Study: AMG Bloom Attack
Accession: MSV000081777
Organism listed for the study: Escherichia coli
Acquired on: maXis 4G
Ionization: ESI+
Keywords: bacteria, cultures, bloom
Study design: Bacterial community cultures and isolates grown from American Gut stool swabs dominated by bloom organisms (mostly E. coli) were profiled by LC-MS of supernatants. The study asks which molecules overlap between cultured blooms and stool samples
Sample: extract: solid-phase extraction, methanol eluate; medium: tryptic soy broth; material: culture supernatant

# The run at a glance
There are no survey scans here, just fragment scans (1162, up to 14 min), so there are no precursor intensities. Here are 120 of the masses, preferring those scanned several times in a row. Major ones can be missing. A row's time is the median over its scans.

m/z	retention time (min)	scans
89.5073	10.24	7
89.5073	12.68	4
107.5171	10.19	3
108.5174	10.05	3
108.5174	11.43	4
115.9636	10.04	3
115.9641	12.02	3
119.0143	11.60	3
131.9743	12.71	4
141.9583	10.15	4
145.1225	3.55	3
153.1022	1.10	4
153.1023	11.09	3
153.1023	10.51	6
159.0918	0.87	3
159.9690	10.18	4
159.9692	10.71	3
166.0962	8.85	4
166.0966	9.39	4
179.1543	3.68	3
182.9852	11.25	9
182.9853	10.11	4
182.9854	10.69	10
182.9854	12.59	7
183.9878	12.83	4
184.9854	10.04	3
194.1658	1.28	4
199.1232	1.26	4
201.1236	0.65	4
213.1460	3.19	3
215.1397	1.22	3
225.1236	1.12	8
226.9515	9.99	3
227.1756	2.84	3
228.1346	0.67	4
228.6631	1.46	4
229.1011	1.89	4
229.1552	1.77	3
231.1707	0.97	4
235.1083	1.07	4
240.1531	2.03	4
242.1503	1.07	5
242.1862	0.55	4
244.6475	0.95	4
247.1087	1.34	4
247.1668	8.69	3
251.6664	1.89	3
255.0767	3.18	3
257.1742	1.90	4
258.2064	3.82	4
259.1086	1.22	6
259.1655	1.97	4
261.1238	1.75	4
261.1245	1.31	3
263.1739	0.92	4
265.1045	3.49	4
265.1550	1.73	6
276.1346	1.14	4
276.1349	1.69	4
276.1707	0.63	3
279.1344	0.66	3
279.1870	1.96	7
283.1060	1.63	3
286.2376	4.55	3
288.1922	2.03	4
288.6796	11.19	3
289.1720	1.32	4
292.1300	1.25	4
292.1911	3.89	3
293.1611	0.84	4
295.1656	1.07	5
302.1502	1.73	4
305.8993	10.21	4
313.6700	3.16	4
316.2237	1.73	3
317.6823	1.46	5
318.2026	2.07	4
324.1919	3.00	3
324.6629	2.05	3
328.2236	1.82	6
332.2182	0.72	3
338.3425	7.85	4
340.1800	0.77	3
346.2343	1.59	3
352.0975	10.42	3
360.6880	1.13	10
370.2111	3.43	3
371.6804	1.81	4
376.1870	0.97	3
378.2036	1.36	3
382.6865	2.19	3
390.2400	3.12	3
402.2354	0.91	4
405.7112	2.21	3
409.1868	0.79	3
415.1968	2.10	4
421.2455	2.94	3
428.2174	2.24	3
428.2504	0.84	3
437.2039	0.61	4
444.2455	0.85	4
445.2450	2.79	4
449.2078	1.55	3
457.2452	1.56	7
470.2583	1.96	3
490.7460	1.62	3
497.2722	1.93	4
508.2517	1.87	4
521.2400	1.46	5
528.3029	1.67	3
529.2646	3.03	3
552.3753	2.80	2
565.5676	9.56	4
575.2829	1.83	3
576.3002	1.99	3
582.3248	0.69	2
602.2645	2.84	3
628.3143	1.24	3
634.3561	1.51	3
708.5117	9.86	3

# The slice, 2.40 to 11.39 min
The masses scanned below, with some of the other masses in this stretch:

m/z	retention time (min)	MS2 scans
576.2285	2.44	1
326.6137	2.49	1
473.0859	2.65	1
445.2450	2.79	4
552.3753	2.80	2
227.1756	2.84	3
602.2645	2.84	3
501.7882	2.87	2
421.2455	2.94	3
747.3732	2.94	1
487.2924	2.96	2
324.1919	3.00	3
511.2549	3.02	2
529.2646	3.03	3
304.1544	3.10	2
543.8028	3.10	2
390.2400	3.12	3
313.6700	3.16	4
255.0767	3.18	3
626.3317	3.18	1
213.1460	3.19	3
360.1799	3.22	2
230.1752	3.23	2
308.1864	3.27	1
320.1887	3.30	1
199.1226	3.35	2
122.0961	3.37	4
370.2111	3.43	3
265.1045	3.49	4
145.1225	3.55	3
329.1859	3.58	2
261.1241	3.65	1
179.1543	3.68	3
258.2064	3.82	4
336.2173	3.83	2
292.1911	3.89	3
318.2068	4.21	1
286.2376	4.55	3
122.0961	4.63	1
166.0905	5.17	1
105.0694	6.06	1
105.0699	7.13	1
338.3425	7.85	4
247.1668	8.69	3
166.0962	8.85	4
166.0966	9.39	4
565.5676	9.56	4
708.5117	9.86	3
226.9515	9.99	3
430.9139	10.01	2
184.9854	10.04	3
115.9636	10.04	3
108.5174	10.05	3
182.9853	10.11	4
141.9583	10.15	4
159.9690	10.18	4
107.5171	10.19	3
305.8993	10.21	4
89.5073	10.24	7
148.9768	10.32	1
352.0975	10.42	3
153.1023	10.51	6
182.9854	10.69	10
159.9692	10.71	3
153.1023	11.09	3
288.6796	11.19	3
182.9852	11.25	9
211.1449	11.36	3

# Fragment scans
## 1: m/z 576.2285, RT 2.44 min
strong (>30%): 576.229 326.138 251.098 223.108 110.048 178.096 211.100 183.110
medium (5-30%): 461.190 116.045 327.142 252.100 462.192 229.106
Best formula C25H28F3N9O4 as [M+H]+; not identified further.
Peak formulas, by exact mass:
116.045 C3H6N3O2+
576.229 C25H29F3N9O4+ precursor

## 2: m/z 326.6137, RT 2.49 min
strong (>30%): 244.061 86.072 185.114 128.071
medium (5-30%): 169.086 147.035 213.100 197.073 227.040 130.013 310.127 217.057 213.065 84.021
No formula scored well. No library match.

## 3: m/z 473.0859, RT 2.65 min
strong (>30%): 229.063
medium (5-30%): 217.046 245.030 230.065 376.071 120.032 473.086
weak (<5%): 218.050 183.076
Ranked ion formulas (unconfirmed): C18H21N2O11S+ 0.33. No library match.

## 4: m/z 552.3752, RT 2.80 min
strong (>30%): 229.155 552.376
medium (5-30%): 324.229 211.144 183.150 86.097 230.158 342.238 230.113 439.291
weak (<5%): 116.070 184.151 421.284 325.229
Likely formula C28H49N5O6 ([M+H]+, ion C28H50N5O6+). Confidence 0.96.
Peak formulas, by exact mass:
86.097 C5H12N+
183.150 C10H19N2O+
211.144 C11H19N2O2+
229.155 C11H21N2O3+
230.113 C9H16N3O4+
342.238 C17H32N3O4+
439.291 C22H39N4O5+
552.376 C28H50N5O6+ precursor
Possible structures for C28H49N5O6 [M+H]+ (probability):
CC(C)CC(N)C(=O)N1CCCC1C(=O)NC(CC(C)C)C(=O)N1CCCC1C(=O)NC(CC(C)C)C(=O)O 0.33
CCC(C)C(N)C(=O)N1CCCC1C(=O)NC(C(=O)N1CCCC1C(=O)NC(C(=O)O)C(C)CC)C(C)CC (in silico) 0.10
something else 0.57

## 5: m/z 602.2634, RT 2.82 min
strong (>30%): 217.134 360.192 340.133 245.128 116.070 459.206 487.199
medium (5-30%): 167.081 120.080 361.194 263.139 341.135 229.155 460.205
Likely formula C29H39N5O7S ([M+H]+, ion C29H40N5O7S+). Confidence 0.94.
Peak formulas, by exact mass:
116.070 C5H10NO2+
120.080 C8H10N+
167.081 C8H11N2O2+
217.134 C13H17N2O+
229.155 C11H21N2O3+
245.128 C14H17N2O2+
263.139 C14H19N2O3+
Possible structures for C29H39N5O7S [M+H]+ (probability):
CSCCC(NC(=O)C1CCC(=O)N1)C(=O)N1CCCC1C(=O)NC(Cc1ccccc1)C(=O)N1CCCC1C(=O)O (in silico) 0.22
something else 0.78

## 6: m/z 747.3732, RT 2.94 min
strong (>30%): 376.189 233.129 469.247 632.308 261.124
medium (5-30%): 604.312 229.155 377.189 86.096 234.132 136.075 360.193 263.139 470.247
Likely formula C39H50N6O9 ([M+H]+, ion C39H51N6O9+). Confidence 0.94.
Peak formulas, by exact mass:
86.096 C5H12N+
136.075 C8H10NO+
229.155 C11H21N2O3+
233.129 C13H17N2O2+
261.124 C14H17N2O3+
263.139 C14H19N2O3+
376.189 C24H26NO3+
469.247 C30H33N2O3+
470.247 C22H36N3O8+
632.308 C34H42N5O7+
Possible structures for C39H50N6O9 [M+H]+ (probability):
CC(C)CC(NC(=O)C(Cc1ccccc1)NC(=O)C1CCC(=O)N1)C(=O)N1CCCC1C(=O)NC(Cc1ccc(O)cc1)C(=O)N1CCCC1C(=O)O (in silico) 0.18
something else 0.82

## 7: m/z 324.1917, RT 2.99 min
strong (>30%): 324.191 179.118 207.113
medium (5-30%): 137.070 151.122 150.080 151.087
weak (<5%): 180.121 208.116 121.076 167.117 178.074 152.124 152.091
Likely formula C16H25N3O4 ([M+H]+, ion C16H26N3O4+). Confidence 0.99. Class: Carboxylic acids and derivatives.
Peak formulas, by exact mass:
121.076 C7H9N2+
137.070 C7H9N2O+
151.087 C8H11N2O+
151.122 C9H15N2+
167.117 C9H15N2O+
179.118 C10H15N2O+
207.113 C11H15N2O2+
324.191 C16H26N3O4+ precursor

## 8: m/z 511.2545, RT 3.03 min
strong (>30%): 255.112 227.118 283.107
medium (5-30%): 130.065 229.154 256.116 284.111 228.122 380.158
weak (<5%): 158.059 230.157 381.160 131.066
Likely formula C27H34N4O6 ([M+H]+, ion C27H35N4O6+). Confidence 0.96.
Peak formulas, by exact mass:
130.065 C9H8N+
227.118 C14H15N2O+
229.154 C11H21N2O3+
255.112 C15H15N2O2+
283.107 C16H15N2O3+
380.158 C21H22N3O4+

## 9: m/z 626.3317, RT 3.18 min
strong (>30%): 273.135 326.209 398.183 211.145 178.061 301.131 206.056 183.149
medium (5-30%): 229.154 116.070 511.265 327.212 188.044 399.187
Likely formula C31H43N7O7 ([M+H]+, ion C31H44N7O7+). Confidence 0.96.
Peak formulas, by exact mass:
116.070 C5H10NO2+
178.061 C8H8N3O2+
183.149 C10H19N2O+
188.044 C9H6N3O2+
206.056 C9H8N3O3+
229.154 C11H21N2O3+
398.183 C20H24N5O4+

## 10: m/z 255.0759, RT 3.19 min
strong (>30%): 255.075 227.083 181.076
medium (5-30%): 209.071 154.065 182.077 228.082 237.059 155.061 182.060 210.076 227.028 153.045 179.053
Likely formula C14H10N2O3 ([M+H]+, ion C14H11N2O3+). Confidence 0.93.
Peak formulas, by exact mass:
154.065 C11H8N+
181.076 C12H9N2+ (loss of C2H2O3)
182.060 C12H8NO+ (loss of C2H3NO2)
209.071 C13H9N2O+ (loss of CH2O2)
227.083 C13H11N2O2+ (loss of CO)
255.075 C14H11N2O3+ precursor
Possible structures for C14H10N2O3 [M+H]+ (probability):
9H-Pyrido(3,4-b)indole-3-carboxylic acid, 1-acetyl-, CC(=O)c1nc(C(=O)O)cc2c1[nH]c1ccccc12 0.15
O=C(O)c1cc2c([nH]c3ccccc32)c(C=CO)n1 (in silico) 0.10
something else 0.75

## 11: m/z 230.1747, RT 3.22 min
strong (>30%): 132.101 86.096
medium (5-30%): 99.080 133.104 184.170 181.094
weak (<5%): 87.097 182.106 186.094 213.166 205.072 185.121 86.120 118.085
Likely formula C12H23NO3 ([M+H]+, ion C12H24NO3+). Confidence 0.98.
Peak formulas, by exact mass:
86.096 C5H12N+
99.080 C6H11O+
132.101 C6H14NO2+ (loss of C6H10O)
184.170 C11H22NO+ (loss of CH2O2)

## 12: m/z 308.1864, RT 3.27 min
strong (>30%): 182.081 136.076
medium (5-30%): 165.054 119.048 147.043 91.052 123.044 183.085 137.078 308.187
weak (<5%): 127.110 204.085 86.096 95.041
Level 3: C17H25NO4 | [M+H]+ | Tyr-C8:0 or isomer | Oc1ccc(CC(NC(=O)CCCCCCC)C(=O)O)cc1.
Peak formulas, by exact mass:
119.048 C8H7O+
123.044 C7H7O2+
136.076 C8H10NO+
147.043 C9H7O2+
165.054 C9H9O3+
182.081 C9H12NO3+
308.187 C17H26NO4+ precursor

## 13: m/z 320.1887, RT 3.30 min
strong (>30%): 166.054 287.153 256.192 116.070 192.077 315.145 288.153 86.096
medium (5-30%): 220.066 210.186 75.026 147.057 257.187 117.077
Likely formula C15H29NO4S ([M+H]+, ion C15H30NO4S+). Confidence 0.92.
Peak formulas, by exact mass:
75.026 C3H7S+
86.096 C5H12N+
116.070 C5H10NO2+
166.054 C5H12NO3S+
210.186 C13H24NO+
Possible structures for C15H29NO4S [M+H]+ (probability):
2-(decanoylamino)-4-methylsulfinylbutanoic acid, CCCCCCCCCC(=O)NC(CCS(C)=O)C(=O)O (in silico) 0.10
something else 0.90

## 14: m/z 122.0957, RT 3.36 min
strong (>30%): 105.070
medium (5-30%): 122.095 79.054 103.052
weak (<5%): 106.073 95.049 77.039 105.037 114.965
The ion is C8H12N+. Confidence 1.00.
Peak formulas, by exact mass:
79.054 C6H7+ (loss of C2H5N)
105.070 C8H9+ (loss of NH3)
122.095 C8H12N+ precursor

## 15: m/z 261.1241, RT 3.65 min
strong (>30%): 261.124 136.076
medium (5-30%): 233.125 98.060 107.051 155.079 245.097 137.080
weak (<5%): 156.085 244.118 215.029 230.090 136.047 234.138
Likely formula C14H16N2O3 ([M+H]+, ion C14H17N2O3+). Confidence 0.92.
Peak formulas, by exact mass:
98.060 C5H8NO+
136.076 C8H10NO+
261.124 C14H17N2O3+ precursor
Possible structures for C14H16N2O3 [M+H]+ (probability):
cyclo(tyrosyl-prolyl), O=C1NC(Cc2ccc(O)cc2)C(=O)N2CCCC12 0.34
O=C1NC(C2CC2)C(=O)NC1Cc1ccc(O)cc1 0.06
something else 0.60

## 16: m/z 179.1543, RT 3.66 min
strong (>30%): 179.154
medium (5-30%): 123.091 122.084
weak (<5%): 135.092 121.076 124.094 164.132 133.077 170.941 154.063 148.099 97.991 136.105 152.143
Likely formula C11H18N2 ([M+H]+, ion C11H19N2+). Confidence 0.96.
Peak formulas, by exact mass:
121.076 C7H9N2+ (loss of C4H10)
122.084 C7H10N2+•
123.091 C7H11N2+ (loss of C4H8)
135.092 C8H11N2+ (loss of C3H8)
179.154 C11H19N2+ precursor
Possible structures for C11H18N2 [M+H]+ (probability):
Cc1cnc(C)c(CCC(C)C)n1 0.48
3,5-dimethyl-2-(3-methylbutyl)pyrazine, Cc1cnc(CCC(C)C)c(C)n1 0.12
5-Isopentyl-2,3-dimethylpyrazine, Cc1ncc(CCC(C)C)nc1C 0.04
something else 0.36

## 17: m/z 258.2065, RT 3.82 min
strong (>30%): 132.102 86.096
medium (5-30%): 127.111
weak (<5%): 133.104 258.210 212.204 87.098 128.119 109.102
Likely formula C14H27NO3 ([M+H]+, ion C14H28NO3+). Confidence 1.00. Class: Carboxylic acids and derivatives.
Peak formulas, by exact mass:
86.096 C5H12N+
127.111 C8H15O+
132.102 C6H14NO2+
Possible structures for C14H27NO3 [M+H]+ (probability):
Leu-C8:0, CCCCCCCC(=O)NC(CC(C)C)C(=O)O 0.14
3-methyl-2-(octanoylamino)pentanoic acid, CCCCCCCC(=O)NC(C(=O)O)C(C)CC (in silico) 0.06
something else 0.80

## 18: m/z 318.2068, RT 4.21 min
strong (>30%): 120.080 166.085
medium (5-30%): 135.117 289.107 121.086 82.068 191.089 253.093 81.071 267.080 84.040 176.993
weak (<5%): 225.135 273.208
The ion is C19H28NO3+. Confidence 1.00.
Peak formulas, by exact mass:
81.071 C6H9+
120.080 C8H10N+
135.117 C10H15+
166.085 C9H12NO2+

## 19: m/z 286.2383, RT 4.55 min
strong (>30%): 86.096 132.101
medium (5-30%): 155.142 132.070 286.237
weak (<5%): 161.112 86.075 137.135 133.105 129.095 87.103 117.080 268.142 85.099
[M+H]+ of Leu-C10:0 (C16H31NO3); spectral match. CCCCCCCCCC(=O)NC(CC(C)C)C(=O)O A positional isomer or stereoisomer could give the same spectrum.
Peak formulas, by exact mass:
86.096 C5H12N+
132.101 C6H14NO2+
155.142 C10H19O+
286.237 C16H32NO3+ precursor

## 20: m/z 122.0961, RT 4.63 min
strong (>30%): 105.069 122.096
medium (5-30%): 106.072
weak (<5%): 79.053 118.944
The ion is C8H12N+. Confidence 1.00.
Peak formulas, by exact mass:
105.069 C8H9+ (loss of NH3)
122.096 C8H12N+ precursor

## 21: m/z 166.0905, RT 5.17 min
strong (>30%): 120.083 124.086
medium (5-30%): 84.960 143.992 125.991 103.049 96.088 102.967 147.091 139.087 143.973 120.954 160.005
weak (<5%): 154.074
No formula scored well. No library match.

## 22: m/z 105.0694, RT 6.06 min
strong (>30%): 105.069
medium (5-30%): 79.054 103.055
The ion is C8H9+. Confidence 1.00.
Peak formulas, by exact mass:
79.054 C6H7+ (loss of C2H2)
105.069 C8H9+ precursor
Possible structures for C8H10O [M+H-H2O]+ (probability):
1-Phenylethanol, CC(O)c1ccccc1 0.29
1-ethenylcyclohexa-2,4-dien-1-ol, C=CC1(O)C=CC=CC1 0.04
something else 0.67

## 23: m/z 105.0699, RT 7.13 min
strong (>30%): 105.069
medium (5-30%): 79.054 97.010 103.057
The ion is C8H9+. Confidence 0.92.
Peak formulas, by exact mass:
79.054 C6H7+ (loss of C2H2)
105.069 C8H9+ precursor

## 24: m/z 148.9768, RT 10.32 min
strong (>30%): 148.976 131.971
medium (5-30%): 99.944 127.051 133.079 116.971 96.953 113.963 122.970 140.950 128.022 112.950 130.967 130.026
No formula scored well. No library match.

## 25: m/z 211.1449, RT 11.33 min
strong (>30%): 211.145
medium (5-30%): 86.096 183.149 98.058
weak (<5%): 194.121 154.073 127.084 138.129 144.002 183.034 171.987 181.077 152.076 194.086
The ion is C11H19N2O2+. Confidence 0.97.
Peak formulas, by exact mass:
86.096 C5H12N+
154.073 C7H10N2O2+•
183.149 C10H19N2O+ (loss of CO)
211.145 C11H19N2O2+ precursor
Possible structures for C11H18N2O2 [M+H]+ (probability):
Cyclo(proline-leucine), CC(C)CC1NC(=O)C2CCCN2C1=O 0.06
CCCCC1NC(=O)C2CCCN2C1=O 0.04
something else 0.90

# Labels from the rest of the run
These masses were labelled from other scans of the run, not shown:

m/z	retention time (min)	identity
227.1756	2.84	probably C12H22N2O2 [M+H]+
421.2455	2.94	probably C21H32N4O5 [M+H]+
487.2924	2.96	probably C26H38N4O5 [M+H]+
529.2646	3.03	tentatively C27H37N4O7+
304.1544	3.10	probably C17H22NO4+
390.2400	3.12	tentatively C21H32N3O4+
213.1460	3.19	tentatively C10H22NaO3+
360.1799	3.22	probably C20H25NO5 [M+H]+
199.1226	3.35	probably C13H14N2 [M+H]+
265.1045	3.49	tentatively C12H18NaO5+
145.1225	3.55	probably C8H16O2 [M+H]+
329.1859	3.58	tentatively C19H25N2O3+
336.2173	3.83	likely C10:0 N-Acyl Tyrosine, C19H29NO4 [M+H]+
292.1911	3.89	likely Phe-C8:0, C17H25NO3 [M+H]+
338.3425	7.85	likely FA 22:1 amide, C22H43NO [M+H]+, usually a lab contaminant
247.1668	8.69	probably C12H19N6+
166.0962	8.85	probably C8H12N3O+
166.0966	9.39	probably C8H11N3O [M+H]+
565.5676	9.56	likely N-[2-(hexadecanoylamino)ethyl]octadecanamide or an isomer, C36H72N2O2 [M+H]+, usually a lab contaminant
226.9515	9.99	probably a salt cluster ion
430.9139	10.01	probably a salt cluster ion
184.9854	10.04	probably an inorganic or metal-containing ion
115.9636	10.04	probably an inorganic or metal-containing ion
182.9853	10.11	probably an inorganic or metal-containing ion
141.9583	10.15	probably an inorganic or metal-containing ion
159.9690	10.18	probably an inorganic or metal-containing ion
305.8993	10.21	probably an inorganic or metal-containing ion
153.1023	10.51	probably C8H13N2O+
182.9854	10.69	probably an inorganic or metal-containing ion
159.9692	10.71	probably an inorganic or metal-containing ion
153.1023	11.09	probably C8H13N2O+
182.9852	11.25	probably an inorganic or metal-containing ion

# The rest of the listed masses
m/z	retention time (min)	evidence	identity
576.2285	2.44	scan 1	probably C25H28F3N9O4 [M+H]+
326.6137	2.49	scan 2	no label
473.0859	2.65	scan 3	no label
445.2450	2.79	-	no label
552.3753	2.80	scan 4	probably C28H49N5O6 [M+H]+
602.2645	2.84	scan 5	probably C29H39N5O7S [M+H]+
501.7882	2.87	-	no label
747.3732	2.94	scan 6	probably C39H50N6O9 [M+H]+
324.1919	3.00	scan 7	probably C16H25N3O4 [M+H]+
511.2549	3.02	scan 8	probably C27H34N4O6 [M+H]+
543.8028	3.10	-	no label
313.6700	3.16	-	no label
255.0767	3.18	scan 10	probably C14H10N2O3 [M+H]+
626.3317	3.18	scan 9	probably C31H43N7O7 [M+H]+
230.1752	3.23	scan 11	probably C12H23NO3 [M+H]+
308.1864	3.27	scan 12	tentatively Tyr-C8:0 or an isomer, C17H25NO4 [M+H]+
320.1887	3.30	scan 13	probably C15H29NO4S [M+H]+
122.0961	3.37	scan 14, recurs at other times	C8H12N+ (perhaps background, or a peak's tail)
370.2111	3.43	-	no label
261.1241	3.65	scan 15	probably C14H16N2O3 [M+H]+
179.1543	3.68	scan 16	probably C11H18N2 [M+H]+
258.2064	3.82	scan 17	probably C14H27NO3 [M+H]+
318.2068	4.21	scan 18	C19H28NO3+
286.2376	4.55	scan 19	putatively Leu-C10:0 or an isomer, C16H31NO3 [M+H]+
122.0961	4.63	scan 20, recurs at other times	C8H12N+ (perhaps background, or a peak's tail)
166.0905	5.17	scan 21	no label
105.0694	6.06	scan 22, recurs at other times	C8H9+ (perhaps background, or a peak's tail)
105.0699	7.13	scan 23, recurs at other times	C8H9+ (perhaps background, or a peak's tail)
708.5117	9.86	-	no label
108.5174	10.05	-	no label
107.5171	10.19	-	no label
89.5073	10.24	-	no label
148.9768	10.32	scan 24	no label
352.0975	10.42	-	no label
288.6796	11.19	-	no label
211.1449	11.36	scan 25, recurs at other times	C11H19N2O2+ (perhaps background, or a peak's tail)